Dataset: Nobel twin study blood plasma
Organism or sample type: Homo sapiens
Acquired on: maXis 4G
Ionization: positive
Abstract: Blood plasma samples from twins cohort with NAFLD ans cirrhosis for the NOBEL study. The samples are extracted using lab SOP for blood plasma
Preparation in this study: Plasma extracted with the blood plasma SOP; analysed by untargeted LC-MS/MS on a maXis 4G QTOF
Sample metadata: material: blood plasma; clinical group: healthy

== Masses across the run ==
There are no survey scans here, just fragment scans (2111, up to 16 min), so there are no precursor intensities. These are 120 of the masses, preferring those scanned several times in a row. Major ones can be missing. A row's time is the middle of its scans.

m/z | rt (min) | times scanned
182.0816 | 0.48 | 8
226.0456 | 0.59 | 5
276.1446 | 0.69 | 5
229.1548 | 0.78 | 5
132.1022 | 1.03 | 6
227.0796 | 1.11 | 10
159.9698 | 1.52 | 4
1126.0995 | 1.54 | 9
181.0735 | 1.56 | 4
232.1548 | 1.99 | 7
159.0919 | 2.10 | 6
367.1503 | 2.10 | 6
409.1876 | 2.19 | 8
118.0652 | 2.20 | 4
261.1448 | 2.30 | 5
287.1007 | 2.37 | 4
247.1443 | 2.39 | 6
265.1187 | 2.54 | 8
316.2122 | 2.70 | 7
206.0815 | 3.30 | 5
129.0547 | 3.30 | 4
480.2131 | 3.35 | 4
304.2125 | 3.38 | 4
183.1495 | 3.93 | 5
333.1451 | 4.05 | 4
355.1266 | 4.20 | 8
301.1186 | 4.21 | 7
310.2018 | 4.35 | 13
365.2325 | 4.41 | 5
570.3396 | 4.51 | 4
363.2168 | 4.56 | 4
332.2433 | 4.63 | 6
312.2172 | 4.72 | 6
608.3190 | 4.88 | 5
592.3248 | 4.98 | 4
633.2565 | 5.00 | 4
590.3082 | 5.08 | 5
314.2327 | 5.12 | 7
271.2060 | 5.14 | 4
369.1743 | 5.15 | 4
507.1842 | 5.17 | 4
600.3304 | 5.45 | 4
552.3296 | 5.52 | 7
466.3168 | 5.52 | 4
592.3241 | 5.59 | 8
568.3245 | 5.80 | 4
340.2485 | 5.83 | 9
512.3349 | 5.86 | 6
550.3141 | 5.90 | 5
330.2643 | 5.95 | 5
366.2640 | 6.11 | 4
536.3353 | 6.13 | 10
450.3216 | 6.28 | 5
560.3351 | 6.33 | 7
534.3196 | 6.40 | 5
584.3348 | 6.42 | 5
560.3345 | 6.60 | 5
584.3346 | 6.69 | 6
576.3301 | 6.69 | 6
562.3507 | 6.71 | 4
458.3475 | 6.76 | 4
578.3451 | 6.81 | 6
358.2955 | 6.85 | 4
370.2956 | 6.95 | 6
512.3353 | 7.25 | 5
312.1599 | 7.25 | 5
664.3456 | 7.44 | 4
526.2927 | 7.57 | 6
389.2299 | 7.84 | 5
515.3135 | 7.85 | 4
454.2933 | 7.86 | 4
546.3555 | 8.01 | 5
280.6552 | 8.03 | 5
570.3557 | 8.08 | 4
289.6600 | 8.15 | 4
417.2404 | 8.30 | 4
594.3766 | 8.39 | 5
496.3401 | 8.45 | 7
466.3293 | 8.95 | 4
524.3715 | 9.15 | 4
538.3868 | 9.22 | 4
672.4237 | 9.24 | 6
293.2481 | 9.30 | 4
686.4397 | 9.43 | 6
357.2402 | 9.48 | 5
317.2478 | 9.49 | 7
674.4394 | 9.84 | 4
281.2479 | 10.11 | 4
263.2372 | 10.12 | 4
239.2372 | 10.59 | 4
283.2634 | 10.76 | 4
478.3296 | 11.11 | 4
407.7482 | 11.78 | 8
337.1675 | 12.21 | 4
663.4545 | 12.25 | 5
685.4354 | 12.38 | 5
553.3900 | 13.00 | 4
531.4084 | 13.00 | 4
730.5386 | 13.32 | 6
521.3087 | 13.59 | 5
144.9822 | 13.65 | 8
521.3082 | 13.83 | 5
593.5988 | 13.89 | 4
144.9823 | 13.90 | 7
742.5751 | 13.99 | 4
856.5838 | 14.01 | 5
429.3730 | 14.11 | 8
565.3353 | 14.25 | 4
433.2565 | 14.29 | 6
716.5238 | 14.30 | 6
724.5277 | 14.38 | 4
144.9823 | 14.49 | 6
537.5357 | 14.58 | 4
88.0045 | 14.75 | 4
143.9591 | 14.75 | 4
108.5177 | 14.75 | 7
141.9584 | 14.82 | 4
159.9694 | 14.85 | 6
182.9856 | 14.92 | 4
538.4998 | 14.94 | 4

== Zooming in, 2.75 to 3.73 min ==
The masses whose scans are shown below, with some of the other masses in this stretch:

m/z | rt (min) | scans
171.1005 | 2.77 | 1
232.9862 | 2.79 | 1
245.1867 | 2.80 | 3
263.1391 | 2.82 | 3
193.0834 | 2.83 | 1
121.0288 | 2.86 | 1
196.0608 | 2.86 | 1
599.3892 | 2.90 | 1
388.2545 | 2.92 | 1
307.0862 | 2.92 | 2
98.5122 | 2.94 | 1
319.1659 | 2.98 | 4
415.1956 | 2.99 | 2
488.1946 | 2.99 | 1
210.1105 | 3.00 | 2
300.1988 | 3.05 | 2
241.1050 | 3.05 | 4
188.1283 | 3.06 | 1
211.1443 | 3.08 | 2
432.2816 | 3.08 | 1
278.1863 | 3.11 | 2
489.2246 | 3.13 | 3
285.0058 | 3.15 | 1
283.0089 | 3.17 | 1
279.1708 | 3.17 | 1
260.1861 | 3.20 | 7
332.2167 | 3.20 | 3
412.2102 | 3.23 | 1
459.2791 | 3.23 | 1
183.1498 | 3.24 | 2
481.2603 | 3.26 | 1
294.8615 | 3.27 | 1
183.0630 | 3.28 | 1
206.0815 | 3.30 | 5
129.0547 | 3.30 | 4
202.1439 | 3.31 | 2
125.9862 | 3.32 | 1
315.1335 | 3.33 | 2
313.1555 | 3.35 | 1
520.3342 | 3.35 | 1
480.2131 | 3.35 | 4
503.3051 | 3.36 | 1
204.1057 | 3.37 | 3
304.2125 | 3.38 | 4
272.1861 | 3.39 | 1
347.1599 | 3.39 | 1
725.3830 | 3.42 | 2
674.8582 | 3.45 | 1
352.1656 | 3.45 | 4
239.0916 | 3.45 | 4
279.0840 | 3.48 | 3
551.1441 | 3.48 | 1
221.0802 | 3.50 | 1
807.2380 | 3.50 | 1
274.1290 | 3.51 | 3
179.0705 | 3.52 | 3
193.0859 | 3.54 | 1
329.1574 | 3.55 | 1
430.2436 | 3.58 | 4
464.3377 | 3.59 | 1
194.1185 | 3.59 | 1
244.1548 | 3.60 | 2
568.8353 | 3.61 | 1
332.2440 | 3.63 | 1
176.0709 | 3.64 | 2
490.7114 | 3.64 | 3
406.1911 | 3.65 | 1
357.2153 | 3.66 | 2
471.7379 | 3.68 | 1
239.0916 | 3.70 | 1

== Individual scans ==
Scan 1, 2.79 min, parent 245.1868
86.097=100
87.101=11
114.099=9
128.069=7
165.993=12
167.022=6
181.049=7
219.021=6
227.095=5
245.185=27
Likely formula C12H24N2O3 ([M+H]+, ion C12H25N2O3+). Confidence 0.84.
Fragment ions: 86.097: C5H12N+; 245.185: C12H25N2O3+ precursor
Possible structures for C12H24N2O3 [M+H]+ (probability): Leucylleucine, CC(C)CC(N)C(=O)NC(CC(C)C)C(=O)O, p=26%; H-Leu-Ile-OH, CCC(C)C(NC(=O)C(N)CC(C)C)C(=O)O, p=7%; not listed, p=67%

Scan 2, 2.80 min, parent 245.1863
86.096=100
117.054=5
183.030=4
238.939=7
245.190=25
Tentatively Leucylleucine, CC(C)CC(N)C(=O)NC(CC(C)C)C(=O)O or a related isomer (C12H24N2O3, [M+H]+). Confidence 0.56.
Fragment ions: 86.096: C5H12N+; 117.054: C5H9O3+
Possible structures for C12H24N2O3 [M+H]+ (probability): Leucylleucine, CC(C)CC(N)C(=O)NC(CC(C)C)C(=O)O, p=10%; H-Leu-Ile-OH, CCC(C)C(NC(=O)C(N)CC(C)C)C(=O)O, p=8%; H-Ile-Leu-OH, CCC(C)C(N)C(=O)NC(CC(C)C)C(=O)O, p=4%; not listed, p=78%

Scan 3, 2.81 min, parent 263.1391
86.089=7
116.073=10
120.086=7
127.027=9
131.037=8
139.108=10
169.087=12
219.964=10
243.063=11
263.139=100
Ion formula probably C14H19N2O3+.

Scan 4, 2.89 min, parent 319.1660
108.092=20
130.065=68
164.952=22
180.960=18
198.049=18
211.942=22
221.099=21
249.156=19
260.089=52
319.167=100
Fragments with one fitting formula: 130.065 C9H8N+. Commonly read as 130.065 (indole methylene), though other structures fit. No formula scored well. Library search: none.

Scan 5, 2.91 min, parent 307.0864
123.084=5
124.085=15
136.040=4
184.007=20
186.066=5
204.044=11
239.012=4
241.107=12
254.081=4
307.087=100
Likely formula C13H14N4O3S ([M+H]+, ion C13H15N4O3S+).

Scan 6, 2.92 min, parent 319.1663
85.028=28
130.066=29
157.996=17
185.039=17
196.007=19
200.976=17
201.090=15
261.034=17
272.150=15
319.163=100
Fragments with one fitting formula: 130.066 C9H8N+, 85.028 C4H5O2+. Commonly read as 130.066 (indole methylene), though other structures fit. No formula scored well. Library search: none.

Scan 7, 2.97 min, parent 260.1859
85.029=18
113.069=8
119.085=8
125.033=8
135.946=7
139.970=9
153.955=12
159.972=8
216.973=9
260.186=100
Ion formula probably C13H26NO4+.

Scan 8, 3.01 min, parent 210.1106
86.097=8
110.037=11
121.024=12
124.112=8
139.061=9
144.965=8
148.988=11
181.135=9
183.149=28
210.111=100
Ion formula probably C9H17NNaO3+. This ion alone may not settle the call.

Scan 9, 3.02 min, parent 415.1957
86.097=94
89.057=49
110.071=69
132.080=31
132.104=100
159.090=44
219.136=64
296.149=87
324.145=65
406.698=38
Fragments with one fitting formula: 132.080 C9H10N+, 110.071 C5H8N3+. Commonly read as 110.071 (histidine immonium), though other structures fit. No formula scored well. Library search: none.

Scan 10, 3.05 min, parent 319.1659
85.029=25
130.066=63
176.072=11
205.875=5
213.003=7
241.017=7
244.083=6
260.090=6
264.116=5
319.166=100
Ion formula probably C17H23N2O4+. Confidence 0.55.
Fragment ions: 85.029: C4H5O2+; 130.066: C9H8N+; 319.166: C17H23N2O4+ precursor
Possible structures for C17H22N2O4 [M+H]+ (probability): C[N+](C)(C)CC(CC(=O)[O-])OC(=O)Cc1c[nH]c2ccccc12, p=14%; not listed, p=86%

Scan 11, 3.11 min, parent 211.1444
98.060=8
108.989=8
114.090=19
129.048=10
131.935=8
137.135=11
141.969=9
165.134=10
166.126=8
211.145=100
Likely formula C11H18N2O2 ([M+H]+, ion C11H19N2O2+).

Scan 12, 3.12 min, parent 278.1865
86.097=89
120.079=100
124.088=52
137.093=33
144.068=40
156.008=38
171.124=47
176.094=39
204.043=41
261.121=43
No formula scored well. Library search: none.

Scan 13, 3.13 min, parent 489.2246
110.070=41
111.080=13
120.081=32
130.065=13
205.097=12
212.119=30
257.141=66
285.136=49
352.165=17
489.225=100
Likely formula C26H28N6O4 ([M+H]+, ion C26H29N6O4+). Confidence 0.72.
Fragment ions: 111.080: C7H11O+; 120.081: C8H10N+; 130.065: C9H8N+; 205.097: C11H13N2O2+; 212.119: C13H14N3+; 257.141: C16H19NO2+•; 285.136: C17H19NO3+•; 352.165: C20H22N3O3+; 489.225: C26H29N6O4+ precursor
Possible structures for C26H28N6O4 [M+H]+ (probability): NC(Cc1cnc[nH]1)C(=O)NC(Cc1ccccc1)C(=O)NC(Cc1c[nH]c2ccccc12)C(=O)O, p=32%; NC(Cc1ccccc1)C(=O)NC(Cc1cnc[nH]1)C(=O)NC(Cc1c[nH]c2ccccc12)C(=O)O, p=29%; NC(Cc1c[nH]c2ccccc12)C(=O)NC(Cc1cnc[nH]1)C(=O)NC(Cc1ccccc1)C(=O)O, p=3%; not listed, p=36%

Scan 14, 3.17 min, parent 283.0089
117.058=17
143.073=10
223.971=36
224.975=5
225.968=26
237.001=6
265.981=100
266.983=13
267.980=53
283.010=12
Likely formula C11H11BrN2O2 ([M+H]+, ion C11H12BrN2O2+). Confidence 0.95.
Fragment ions: 117.058: C8H7N+•; 223.971: C9H7BrNO+ (C2H5NO lost); 265.981: C11H9BrNO2+ (NH3 lost); 283.010: C11H12BrN2O2+ precursor
Possible structures for C11H11BrN2O2 [M+H]+ (probability): 5-Bromo-tryptophan, NC(Cc1c[nH]c2ccc(Br)cc12)C(=O)O, p=16%; 2-amino-3-(6-bromo-1H-indol-3-yl)propanoic acid, NC(Cc1c[nH]c2cc(Br)ccc12)C(=O)O, p=16%; not listed, p=68%

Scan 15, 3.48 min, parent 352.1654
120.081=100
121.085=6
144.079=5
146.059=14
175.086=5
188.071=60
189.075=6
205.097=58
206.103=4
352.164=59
C20H21N3O3, seen as [M+H]+. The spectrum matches H-phe-trp-oh, NC(Cc1ccccc1)C(=O)NC(Cc1c[nH]c2ccccc12)C(=O)O (MSI level 2).
Fragment ions: 120.081: C8H10N+ phenylalanine immonium; 146.059: C9H8NO+; 175.086: C10H11N2O+; 188.071: C11H10NO2+ (piece *C(Cc1c[nH]c2ccccc12)C(=O)O); 205.097: C11H13N2O2+ (piece *NC(Cc1c[nH]c2ccccc12)C(=O)O); 352.164: C20H22N3O3+ precursor

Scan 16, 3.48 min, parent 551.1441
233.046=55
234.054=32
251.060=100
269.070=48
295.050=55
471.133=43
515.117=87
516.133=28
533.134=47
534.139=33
Mass differences fit H2O to 533.134. No formula scored well. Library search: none.

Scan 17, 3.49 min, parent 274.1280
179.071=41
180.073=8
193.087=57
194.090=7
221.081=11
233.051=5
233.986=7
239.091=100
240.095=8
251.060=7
Ion formula probably C12H20NO6+. This scan alone may not settle the call. Confidence 0.77.
Fragment ions: 193.087: C11H13O3+; 221.081: C12H13O4+ (2 H2O + NH3 lost); 239.091: C12H15O5+ (H2O + NH3 lost)

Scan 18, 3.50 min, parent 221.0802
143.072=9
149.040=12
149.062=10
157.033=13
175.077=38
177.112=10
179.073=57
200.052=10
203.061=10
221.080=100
Ion formula probably C12H13O4+. This ion alone may not settle the call.

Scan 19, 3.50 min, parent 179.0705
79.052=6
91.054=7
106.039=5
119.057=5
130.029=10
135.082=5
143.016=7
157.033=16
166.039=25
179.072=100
Fragments with one fitting formula: 91.054 C7H7+. Commonly read as 91.054 (benzyl or tropylium), though other structures fit. No formula scored well. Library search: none.

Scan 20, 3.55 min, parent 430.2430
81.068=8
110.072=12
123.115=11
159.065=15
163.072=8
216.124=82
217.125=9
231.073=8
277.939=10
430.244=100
Ion formula probably C21H36NO8+. This scan alone may not settle the call.

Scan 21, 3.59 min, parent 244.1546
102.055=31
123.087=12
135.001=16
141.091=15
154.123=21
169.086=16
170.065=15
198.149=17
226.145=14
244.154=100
The ion is C12H22NO4+.

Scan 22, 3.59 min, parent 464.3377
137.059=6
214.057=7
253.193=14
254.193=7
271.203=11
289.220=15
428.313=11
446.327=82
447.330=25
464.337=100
The ion is C27H46NO5+. Confidence 0.96. Class: Steroids and steroid derivatives.
Fragment ions: 137.059: C8H9O2+; 446.327: C27H44NO4+ (H2O lost); 464.337: C27H46NO5+ precursor
Possible structures for C27H45NO5 [M+H]+ (probability): CC1CCC2N(C1)CC1C(C(O)CC3(O)C1CC1C3CC(O)C3CC(O)CCC31C)C2(C)O, p=14%; not listed, p=86%

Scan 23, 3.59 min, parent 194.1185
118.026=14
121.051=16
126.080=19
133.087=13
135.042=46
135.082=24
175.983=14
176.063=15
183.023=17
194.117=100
Ion formula probably C11H16NO2+. This scan alone may not settle the call.

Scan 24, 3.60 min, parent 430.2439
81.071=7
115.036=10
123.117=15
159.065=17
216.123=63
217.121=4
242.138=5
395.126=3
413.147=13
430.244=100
Ion formula probably C21H36NO8+. Confidence 0.80.
Fragment ions: 81.071: C6H9+; 123.117: C9H15+; 159.065: C7H11O4+; 216.123: C10H18NO4+; 242.138: C12H20NO4+; 430.244: C21H36NO8+ precursor

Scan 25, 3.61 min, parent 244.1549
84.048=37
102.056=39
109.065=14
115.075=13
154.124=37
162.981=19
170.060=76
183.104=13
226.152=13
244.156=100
Fragments with one fitting formula: 115.075 C6H11O2+, 109.065 C7H9O+. No formula scored well. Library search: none.

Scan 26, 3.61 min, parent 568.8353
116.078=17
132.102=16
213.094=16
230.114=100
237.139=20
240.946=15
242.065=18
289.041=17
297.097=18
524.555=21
Fragments with one fitting formula: 132.102 C6H14NO2+. No formula scored well. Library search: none.

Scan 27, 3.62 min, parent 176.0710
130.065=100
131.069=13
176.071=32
Likely formula C10H9NO2 ([M+H]+, ion C10H10NO2+). This scan alone may not settle the call. Confidence 0.89.
Fragment ions: 130.065: C9H8N+ (CH2O2 lost); 176.071: C10H10NO2+ precursor

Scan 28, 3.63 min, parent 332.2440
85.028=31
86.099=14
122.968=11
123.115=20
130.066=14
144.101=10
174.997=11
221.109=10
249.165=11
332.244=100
[M+H]+ of CAR 10:0;O, C17H33NO5 (rule-based lipid annotation).
Fragment ions: 85.028: C4H5O2+; 144.101: C7H14NO2+; 332.244: C17H34NO5+ precursor

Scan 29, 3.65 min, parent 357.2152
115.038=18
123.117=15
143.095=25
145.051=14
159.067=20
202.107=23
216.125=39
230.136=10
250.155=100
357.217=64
Fragments with one fitting formula: 145.051 C7H5N4+, 123.117 C9H15+. No formula scored well. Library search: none.

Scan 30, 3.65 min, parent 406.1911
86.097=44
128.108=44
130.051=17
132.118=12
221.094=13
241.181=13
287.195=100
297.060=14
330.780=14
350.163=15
No formula scored well. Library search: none.

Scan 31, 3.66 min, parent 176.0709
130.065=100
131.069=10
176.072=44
[M+H]+ of C10H9NO2; best candidate, uncertain: Indole-3-acetic acid, O=C(O)Cc1c[nH]c2ccccc12. Confidence 0.53.
Fragment ions: 130.065: C9H8N+ (CH2O2 lost); 176.072: C10H10NO2+ precursor
Possible structures for C10H9NO2 [M+H]+ (probability): Indole-3-acetic acid, O=C(O)Cc1c[nH]c2ccccc12, p=53%; not listed, p=47%

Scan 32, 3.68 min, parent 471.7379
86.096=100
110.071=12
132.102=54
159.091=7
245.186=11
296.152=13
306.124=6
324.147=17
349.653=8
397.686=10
Fragments with one fitting formula: 159.091 C10H11N2+, 132.102 C6H14NO2+, 110.071 C5H8N3+, 86.096 C5H12N+. Commonly read as 86.096 (leucine or isoleucine immonium), though other structures fit. No formula scored well. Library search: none.

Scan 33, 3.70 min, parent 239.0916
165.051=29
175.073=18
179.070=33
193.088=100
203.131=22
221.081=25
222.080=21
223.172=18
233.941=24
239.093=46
Ion formula probably C12H15O5+. Some main peaks are unassigned, so the spectrum may be mixed.

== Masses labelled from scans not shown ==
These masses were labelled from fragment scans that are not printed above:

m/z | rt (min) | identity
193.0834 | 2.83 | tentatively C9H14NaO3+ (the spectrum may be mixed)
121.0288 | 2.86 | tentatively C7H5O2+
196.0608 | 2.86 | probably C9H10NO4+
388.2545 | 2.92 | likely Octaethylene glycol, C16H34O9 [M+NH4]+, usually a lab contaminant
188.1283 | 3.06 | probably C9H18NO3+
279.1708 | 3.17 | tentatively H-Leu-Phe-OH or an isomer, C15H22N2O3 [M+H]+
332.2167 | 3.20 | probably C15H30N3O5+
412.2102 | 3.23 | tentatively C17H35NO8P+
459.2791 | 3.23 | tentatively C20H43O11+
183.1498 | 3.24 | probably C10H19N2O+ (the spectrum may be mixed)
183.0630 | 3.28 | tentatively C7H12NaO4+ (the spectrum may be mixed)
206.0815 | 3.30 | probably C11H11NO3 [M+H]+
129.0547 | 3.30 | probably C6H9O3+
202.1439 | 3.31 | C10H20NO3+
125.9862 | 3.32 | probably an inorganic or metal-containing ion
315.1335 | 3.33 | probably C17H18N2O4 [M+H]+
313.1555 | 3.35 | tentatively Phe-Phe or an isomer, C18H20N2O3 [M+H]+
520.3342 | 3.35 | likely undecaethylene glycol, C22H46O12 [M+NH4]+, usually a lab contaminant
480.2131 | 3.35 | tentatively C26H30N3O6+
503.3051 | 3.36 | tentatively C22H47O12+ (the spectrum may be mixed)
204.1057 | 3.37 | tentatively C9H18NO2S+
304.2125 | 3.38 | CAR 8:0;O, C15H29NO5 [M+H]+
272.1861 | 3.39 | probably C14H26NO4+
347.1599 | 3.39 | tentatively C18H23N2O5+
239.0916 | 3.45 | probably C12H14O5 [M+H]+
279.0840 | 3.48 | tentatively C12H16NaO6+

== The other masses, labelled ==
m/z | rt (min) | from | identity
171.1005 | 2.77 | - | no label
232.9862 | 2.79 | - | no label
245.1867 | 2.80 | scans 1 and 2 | tentatively Leucylleucine or an isomer, C12H24N2O3 [M+H]+
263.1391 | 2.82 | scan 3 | tentatively C14H19N2O3+
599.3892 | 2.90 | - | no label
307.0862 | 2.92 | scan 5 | probably C13H14N4O3S [M+H]+
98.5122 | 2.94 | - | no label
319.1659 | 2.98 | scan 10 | tentatively C17H23N2O4+
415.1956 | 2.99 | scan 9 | no label
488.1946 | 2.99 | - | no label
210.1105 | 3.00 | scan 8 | tentatively C9H17NNaO3+
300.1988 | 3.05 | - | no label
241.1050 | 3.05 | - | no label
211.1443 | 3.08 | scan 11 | probably C11H18N2O2 [M+H]+
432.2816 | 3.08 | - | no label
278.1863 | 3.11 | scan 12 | no label
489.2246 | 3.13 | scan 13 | probably C26H28N6O4 [M+H]+
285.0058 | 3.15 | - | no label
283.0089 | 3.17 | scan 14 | probably C11H11BrN2O2 [M+H]+
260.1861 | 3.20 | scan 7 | tentatively C13H26NO4+
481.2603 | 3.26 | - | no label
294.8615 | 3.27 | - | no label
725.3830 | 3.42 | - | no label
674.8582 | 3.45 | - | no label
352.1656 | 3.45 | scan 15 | putatively H-phe-trp-oh, C20H21N3O3 [M+H]+
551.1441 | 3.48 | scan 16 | no label
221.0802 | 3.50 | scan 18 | tentatively C12H13O4+
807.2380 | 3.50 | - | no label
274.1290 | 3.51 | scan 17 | tentatively C12H20NO6+
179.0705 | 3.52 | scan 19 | no label
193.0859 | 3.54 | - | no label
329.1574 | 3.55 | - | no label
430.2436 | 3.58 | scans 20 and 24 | tentatively C21H36NO8+
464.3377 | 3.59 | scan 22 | C27H46NO5+
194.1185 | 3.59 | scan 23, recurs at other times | tentatively C11H16NO2+ (perhaps background, or a peak's tail)
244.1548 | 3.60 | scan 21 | probably C12H22NO4+
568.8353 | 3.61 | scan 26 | no label
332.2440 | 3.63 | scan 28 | CAR 10:0;O, C17H33NO5 [M+H]+
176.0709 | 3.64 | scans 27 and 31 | tentatively Indole-3-acetic acid, C10H9NO2 [M+H]+
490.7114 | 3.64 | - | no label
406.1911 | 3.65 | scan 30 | no label
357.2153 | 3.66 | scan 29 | no label
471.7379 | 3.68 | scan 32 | no label
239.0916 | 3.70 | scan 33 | tentatively C12H15O5+ (the spectrum may be mixed)